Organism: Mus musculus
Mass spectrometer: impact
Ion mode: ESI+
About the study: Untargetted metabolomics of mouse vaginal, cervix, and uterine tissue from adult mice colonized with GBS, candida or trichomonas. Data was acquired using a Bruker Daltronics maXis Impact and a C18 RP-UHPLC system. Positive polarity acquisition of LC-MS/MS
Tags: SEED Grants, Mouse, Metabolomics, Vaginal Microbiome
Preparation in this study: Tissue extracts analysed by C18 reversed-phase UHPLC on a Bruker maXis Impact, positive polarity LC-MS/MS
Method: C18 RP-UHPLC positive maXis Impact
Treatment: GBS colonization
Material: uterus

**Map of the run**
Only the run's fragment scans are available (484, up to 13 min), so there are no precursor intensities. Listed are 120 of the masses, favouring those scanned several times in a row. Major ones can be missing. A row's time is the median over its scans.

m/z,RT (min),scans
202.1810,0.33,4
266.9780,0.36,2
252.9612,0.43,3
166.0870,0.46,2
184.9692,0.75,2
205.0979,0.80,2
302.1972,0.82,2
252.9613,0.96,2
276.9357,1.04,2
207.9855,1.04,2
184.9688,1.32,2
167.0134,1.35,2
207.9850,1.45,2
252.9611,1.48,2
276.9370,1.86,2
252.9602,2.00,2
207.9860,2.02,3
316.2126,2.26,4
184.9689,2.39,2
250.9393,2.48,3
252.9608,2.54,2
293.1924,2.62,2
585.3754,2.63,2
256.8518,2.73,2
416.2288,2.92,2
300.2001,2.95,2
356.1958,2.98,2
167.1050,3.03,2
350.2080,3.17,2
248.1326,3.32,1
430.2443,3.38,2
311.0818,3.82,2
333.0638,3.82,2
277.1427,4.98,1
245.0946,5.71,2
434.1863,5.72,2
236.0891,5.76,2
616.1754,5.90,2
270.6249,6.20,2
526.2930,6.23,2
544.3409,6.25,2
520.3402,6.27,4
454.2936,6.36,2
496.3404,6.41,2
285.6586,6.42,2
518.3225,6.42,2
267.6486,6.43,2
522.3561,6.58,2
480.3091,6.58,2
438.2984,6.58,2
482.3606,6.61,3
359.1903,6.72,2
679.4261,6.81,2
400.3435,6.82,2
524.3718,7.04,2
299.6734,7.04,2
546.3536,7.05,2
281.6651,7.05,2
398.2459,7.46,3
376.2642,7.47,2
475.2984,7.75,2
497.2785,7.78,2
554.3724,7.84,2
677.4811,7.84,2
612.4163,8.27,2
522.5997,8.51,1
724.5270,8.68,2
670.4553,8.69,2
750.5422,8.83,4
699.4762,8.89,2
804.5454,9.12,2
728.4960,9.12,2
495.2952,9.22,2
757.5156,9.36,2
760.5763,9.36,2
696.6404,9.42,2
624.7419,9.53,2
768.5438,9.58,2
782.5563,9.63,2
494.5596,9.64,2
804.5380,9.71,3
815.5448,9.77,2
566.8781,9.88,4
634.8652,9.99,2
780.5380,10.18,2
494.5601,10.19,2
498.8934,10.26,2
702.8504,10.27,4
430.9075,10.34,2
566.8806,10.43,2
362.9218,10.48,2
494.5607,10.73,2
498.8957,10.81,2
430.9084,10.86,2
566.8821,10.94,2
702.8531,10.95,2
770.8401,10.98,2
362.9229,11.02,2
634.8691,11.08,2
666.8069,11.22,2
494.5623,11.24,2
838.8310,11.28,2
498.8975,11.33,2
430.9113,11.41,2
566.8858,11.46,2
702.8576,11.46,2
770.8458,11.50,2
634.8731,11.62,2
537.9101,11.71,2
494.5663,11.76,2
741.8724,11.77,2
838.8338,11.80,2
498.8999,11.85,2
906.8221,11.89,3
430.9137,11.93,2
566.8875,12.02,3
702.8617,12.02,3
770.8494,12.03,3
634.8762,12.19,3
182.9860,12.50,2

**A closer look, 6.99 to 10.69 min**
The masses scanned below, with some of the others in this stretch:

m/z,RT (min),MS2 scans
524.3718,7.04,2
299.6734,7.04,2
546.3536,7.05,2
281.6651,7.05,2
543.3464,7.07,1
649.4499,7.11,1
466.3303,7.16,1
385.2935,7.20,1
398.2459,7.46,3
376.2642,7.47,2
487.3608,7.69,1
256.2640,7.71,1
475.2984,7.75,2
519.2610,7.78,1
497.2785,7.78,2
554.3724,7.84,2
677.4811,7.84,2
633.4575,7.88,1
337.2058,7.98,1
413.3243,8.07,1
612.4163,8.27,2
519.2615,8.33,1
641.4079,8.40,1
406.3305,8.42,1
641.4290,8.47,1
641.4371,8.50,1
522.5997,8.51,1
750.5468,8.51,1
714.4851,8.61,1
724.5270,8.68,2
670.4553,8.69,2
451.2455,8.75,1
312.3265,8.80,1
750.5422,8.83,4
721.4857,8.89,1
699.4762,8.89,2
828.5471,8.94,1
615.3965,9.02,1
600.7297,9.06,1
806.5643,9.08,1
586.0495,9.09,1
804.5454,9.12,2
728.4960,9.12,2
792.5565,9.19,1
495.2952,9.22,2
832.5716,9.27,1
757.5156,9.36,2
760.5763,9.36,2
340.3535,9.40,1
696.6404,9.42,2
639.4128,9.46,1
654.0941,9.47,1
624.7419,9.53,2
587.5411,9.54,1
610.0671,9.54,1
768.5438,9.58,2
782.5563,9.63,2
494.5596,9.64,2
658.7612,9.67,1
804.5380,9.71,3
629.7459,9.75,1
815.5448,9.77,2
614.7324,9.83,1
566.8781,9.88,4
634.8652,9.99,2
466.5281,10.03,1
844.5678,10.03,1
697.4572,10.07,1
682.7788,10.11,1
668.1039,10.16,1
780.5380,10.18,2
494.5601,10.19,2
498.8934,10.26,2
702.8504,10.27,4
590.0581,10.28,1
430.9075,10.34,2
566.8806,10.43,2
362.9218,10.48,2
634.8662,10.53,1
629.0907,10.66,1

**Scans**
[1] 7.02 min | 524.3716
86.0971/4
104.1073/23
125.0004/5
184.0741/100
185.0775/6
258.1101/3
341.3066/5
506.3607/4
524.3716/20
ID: Assigned product ions: 184.0741 C5H15NO4P+, 125.0004 C2H6O4P+, 104.1073 C5H14NO+. [M+H]+ of LPC 18:0, C26H54NO7P (rule-based lipid annotation).

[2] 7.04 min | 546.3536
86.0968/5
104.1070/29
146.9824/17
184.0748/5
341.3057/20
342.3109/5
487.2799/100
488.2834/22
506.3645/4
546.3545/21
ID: Comes out with scan 1, and together they fit one molecule, C26H54NO7P, as [M+H]+ there and [M+Na]+ here. [M+Na]+ of LPC 18:0, C26H54NO7P; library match, given at the level the spectrum supports. The spectrum gives chain length, not branching or attachment site. Compound class: lysophosphatidylcholine.

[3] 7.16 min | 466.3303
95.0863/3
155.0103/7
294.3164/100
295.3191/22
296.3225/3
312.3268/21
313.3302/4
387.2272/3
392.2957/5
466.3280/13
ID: Peaks explained: 312.3268 C20H42NO+, 294.3164 C20H40N+. Likely formula C23H48NO6P ([M+H]+, ion C23H49NO6P+).
Candidates for C23H48NO6P [M+H]+, with the chance of each: CCCCCCCCC=CCCCCCCCCNCCOP(=O)(O)OCC(O)CO (in silico) (0.09); other (0.91)

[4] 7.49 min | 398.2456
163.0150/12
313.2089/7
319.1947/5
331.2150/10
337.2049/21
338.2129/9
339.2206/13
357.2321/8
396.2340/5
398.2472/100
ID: Composition C26H33NNaO+; not identified further. This ion alone may not settle the call.

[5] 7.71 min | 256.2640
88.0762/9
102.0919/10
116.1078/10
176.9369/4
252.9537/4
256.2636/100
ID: Peaks explained: 116.1078 C6H14NO+, 102.0919 C5H12NO+, 88.0762 C4H10NO+. Likely formula C16H33NO ([M+H]+, ion C16H34NO+).
Candidates for C16H33NO [M+H]+, with the chance of each: Palmitamide, CCCCCCCCCCCCCCCC(N)=O (0.33); other (0.67)

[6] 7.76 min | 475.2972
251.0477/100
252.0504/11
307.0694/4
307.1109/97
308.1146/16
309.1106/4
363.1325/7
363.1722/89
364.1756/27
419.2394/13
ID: Assigned product ions: 363.1722 C20H28O4P+, 307.1109 C16H20O4P+, 251.0477 C12H12O4P+. Likely formula C28H43O4P ([M+H]+, ion C28H44O4P+). Likely class: Organic phosphoric acids and derivatives.

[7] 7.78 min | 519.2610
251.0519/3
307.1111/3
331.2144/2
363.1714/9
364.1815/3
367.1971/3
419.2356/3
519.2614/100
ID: Comes out with scan 6, and together they fit one molecule, C28H43O4P, as [M+H]+ there and [M+2Na-H]+ here. Going by this scan only: Tentatively Cc1c(C)c(S(=O)(=O)NC(N)=NCCCC(N)C(=O)OC(C)(C)C)c(C)c2c1OC(C)(C)CC2 (C24H40N4O5S, [M+Na]+). This ion alone may not settle the call.

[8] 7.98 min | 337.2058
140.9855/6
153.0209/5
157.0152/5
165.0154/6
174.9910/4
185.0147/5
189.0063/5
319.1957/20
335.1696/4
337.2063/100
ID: Mass differences fit H2O to 319.1957. Best ion formula, uncertain: C19H30ClN2O+. A better scan would help confirm this.

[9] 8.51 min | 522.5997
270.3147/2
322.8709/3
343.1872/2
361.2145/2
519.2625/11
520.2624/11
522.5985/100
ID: Best ion formula, uncertain: C36H76N+. A better scan would help confirm this.

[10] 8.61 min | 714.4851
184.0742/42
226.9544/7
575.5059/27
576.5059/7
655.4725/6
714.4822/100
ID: Candidate ion formulas, none certain: C35H74NO9P2+, score 0.14.

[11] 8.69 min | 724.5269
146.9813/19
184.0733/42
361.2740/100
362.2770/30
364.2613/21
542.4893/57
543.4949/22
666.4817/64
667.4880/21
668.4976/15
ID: Assigned product ions: 364.2613 C18H39NO4P+, 361.2740 C23H37O3+, 184.0733 C5H15NO4P+. Composition C41H75NO7P+; not identified further. Likely class: Glycerophospholipids.

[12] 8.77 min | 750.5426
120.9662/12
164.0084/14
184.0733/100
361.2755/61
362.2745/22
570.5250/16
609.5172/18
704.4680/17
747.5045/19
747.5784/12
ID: Peaks explained: 570.5250 C38H68NO2+, 361.2755 C23H37O3+, 184.0733 C5H15NO4P+. Composition C43H77NO7P+; not identified further. Likely class: Glycerophospholipids.

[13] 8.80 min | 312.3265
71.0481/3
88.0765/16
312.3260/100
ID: Likely formula C20H41NO ([M+H]+, ion C20H42NO+).
Candidates for C20H41NO [M+H]+, with the chance of each: N-hexadecylbutanamide, CCCCCCCCCCCCCCCCNC(=O)CCC (0.46); other (0.54)

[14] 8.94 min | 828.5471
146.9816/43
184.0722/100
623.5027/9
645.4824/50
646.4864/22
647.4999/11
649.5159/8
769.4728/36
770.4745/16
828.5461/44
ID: Mass differences fit C3H9N to 769.4728.

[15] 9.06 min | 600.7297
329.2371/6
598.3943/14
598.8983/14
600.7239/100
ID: Reads as inorganic or metal-containing ion. A better scan would help confirm this.

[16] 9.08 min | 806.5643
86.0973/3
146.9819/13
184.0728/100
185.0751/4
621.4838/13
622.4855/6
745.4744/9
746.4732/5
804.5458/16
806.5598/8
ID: Best ion formula, uncertain: C46H79NO8P+. What was isolated is the M+2 isotope of that ion.

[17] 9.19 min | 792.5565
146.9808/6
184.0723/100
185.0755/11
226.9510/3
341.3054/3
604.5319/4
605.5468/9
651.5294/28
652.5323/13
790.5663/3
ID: Composition C45H79NO8P+; not identified further.

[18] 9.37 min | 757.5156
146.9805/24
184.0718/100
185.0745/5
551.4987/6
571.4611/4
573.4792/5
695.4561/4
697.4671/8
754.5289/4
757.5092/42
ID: Best ion formula, uncertain: C40H74N2O9P+. A better scan would help confirm this.

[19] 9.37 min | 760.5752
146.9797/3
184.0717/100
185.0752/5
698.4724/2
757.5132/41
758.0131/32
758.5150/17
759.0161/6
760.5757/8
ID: Best ion formula, uncertain: C42H81NO8P+. What was isolated is the M+2 isotope of that ion.

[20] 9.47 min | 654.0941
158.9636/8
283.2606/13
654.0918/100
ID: Reads as inorganic or metal-containing ion. A better scan would help confirm this.

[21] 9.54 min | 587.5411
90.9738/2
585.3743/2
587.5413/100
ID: Reads as inorganic or metal-containing ion. A better scan would help confirm this.

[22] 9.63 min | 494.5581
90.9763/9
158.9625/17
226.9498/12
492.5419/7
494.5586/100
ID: Reads as inorganic or metal-containing ion.

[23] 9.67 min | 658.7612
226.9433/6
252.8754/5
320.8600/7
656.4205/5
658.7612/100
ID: Reads as inorganic or metal-containing ion.

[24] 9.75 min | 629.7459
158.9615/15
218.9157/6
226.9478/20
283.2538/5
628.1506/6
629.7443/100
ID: Reads as inorganic or metal-containing ion.

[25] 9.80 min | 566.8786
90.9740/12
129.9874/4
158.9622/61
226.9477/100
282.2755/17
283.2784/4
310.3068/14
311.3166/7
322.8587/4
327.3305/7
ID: Reads as inorganic or metal-containing ion.

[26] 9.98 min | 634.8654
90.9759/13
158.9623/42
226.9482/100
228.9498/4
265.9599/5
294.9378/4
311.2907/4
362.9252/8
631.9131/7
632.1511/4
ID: Reads as inorganic or metal-containing ion.

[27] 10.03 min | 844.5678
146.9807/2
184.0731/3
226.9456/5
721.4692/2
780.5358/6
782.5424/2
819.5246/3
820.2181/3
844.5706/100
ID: Best ion formula, uncertain: C45H83NO11P+. A better scan would help confirm this.

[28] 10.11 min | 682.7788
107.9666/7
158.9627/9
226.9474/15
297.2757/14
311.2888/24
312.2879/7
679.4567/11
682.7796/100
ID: Reads as inorganic or metal-containing ion. A better scan would help confirm this.

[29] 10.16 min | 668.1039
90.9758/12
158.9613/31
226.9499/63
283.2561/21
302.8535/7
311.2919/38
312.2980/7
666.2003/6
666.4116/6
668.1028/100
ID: Reads as inorganic or metal-containing ion. A better scan would help confirm this.

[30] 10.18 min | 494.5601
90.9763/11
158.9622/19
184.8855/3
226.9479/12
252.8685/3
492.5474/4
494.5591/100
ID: Reads as inorganic or metal-containing ion.

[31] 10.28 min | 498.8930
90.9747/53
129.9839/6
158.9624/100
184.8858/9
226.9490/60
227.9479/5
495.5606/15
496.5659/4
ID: Reads as inorganic or metal-containing ion.

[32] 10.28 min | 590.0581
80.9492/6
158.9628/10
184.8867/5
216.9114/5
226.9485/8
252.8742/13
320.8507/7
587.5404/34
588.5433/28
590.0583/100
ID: Reads as inorganic or metal-containing ion.

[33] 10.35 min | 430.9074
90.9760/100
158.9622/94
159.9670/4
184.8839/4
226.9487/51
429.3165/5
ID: Reads as inorganic or metal-containing ion.

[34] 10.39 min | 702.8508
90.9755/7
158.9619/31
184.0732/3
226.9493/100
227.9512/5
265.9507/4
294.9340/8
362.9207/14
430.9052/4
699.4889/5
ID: Reads as salt cluster ion (C7H14O21P2Na9+).

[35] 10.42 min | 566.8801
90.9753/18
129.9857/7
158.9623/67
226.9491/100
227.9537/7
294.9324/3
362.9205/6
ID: Reads as inorganic or metal-containing ion.

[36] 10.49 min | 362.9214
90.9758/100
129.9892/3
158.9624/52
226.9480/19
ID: Reads as inorganic or metal-containing ion.

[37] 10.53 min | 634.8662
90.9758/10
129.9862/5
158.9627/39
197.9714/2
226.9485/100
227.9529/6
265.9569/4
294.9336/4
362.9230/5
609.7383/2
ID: Reads as inorganic or metal-containing ion.

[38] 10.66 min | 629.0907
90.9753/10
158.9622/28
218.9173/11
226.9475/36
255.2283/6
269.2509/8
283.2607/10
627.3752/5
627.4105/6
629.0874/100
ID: Reads as inorganic or metal-containing ion.

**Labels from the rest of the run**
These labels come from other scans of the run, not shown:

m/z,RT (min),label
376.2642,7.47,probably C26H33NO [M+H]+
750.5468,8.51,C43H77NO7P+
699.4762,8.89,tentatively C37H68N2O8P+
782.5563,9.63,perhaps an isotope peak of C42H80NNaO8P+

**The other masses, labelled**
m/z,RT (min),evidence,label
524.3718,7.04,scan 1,"LPC 18:0, C26H54NO7P [M+H]+"
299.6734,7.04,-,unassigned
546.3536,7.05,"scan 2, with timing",probably [M+Na]+ of the molecule that gives 524.3718 (LPC 18:0)
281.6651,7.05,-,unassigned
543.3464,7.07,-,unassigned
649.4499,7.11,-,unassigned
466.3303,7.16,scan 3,probably C23H48NO6P [M+H]+
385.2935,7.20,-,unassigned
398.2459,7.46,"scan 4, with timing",probably [M+Na]+ of the molecule that gives 376.2642 (C26H33NO)
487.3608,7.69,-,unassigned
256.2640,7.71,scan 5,probably C16H33NO [M+H]+
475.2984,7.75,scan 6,probably C28H43O4P [M+H]+
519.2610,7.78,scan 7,"tentatively Cc1c(C)c(S(=O)(=O)NC(N)=NCCCC(N)C(=O)OC(C)(C)C)c(C)c2c1OC(C)(C)CC2, C24H40N4O5S [M+Na]+"
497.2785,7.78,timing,probably [M+H]+ of the molecule that gives 519.2610 (C24H40N4O5S)
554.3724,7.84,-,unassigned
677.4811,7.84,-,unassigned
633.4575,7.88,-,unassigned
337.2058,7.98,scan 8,tentatively C19H30ClN2O+
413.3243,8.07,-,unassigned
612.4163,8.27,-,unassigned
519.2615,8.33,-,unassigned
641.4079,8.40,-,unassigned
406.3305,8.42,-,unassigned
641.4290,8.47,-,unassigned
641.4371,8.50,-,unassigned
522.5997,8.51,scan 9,tentatively C36H76N+
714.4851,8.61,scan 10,unassigned
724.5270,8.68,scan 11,C41H75NO7P+
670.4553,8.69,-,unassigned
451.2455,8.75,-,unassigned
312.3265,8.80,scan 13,probably C20H41NO [M+H]+
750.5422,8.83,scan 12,C43H77NO7P+
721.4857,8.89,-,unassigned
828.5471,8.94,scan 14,unassigned
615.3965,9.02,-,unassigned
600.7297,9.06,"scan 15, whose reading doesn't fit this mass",unassigned
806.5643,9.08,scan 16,perhaps an isotope peak of C46H79NO8P+
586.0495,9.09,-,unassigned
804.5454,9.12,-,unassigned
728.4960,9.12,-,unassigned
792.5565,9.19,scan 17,probably C45H79NO8P+
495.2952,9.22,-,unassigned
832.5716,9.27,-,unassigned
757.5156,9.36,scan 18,tentatively C40H74N2O9P+
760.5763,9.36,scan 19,perhaps an isotope peak of C42H81NO8P+
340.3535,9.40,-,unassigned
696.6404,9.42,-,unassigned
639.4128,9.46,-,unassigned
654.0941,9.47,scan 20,probably an inorganic or metal-containing ion
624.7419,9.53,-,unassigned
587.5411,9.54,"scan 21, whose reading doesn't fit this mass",unassigned
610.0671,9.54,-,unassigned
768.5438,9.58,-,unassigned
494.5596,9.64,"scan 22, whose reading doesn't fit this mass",unassigned
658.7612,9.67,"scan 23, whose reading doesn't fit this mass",unassigned
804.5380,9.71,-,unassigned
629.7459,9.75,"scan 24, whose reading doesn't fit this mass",unassigned
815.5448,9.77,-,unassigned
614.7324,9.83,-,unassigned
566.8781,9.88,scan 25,probably an inorganic or metal-containing ion
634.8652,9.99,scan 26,probably an inorganic or metal-containing ion
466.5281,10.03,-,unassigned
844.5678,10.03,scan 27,tentatively C45H83NO11P+
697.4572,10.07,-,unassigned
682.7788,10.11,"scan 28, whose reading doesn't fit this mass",unassigned
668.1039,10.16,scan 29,probably an inorganic or metal-containing ion
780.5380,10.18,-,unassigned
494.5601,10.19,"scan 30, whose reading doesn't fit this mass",unassigned
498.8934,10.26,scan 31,probably an inorganic or metal-containing ion
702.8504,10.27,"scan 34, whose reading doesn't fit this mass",unassigned
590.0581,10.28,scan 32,probably an inorganic or metal-containing ion
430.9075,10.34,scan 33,probably an inorganic or metal-containing ion
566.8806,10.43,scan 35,probably an inorganic or metal-containing ion
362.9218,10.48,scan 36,probably an inorganic or metal-containing ion
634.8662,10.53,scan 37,probably an inorganic or metal-containing ion
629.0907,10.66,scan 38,probably an inorganic or metal-containing ion

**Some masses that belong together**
- At 7.04 min, 2 masses probably come from one molecule, LPC 18:0 (C26H54NO7P): 524.3718 [M+H]+ and 546.3536 [M+Na]+.
- At 7.47 min, 2 masses probably come from one molecule, C26H33NO: 376.2642 [M+H]+ and 398.2459 [M+Na]+.
- At 7.78 min, 2 masses probably come from one molecule, tentatively Cc1c(C)c(S(=O)(=O)NC(N)=NCCCC(N)C(=O)OC(C)(C)C)c(C)c2c1OC(C)(C)CC2 (C24H40N4O5S): 519.2610 [M+Na]+ and 497.2785 [M+H]+.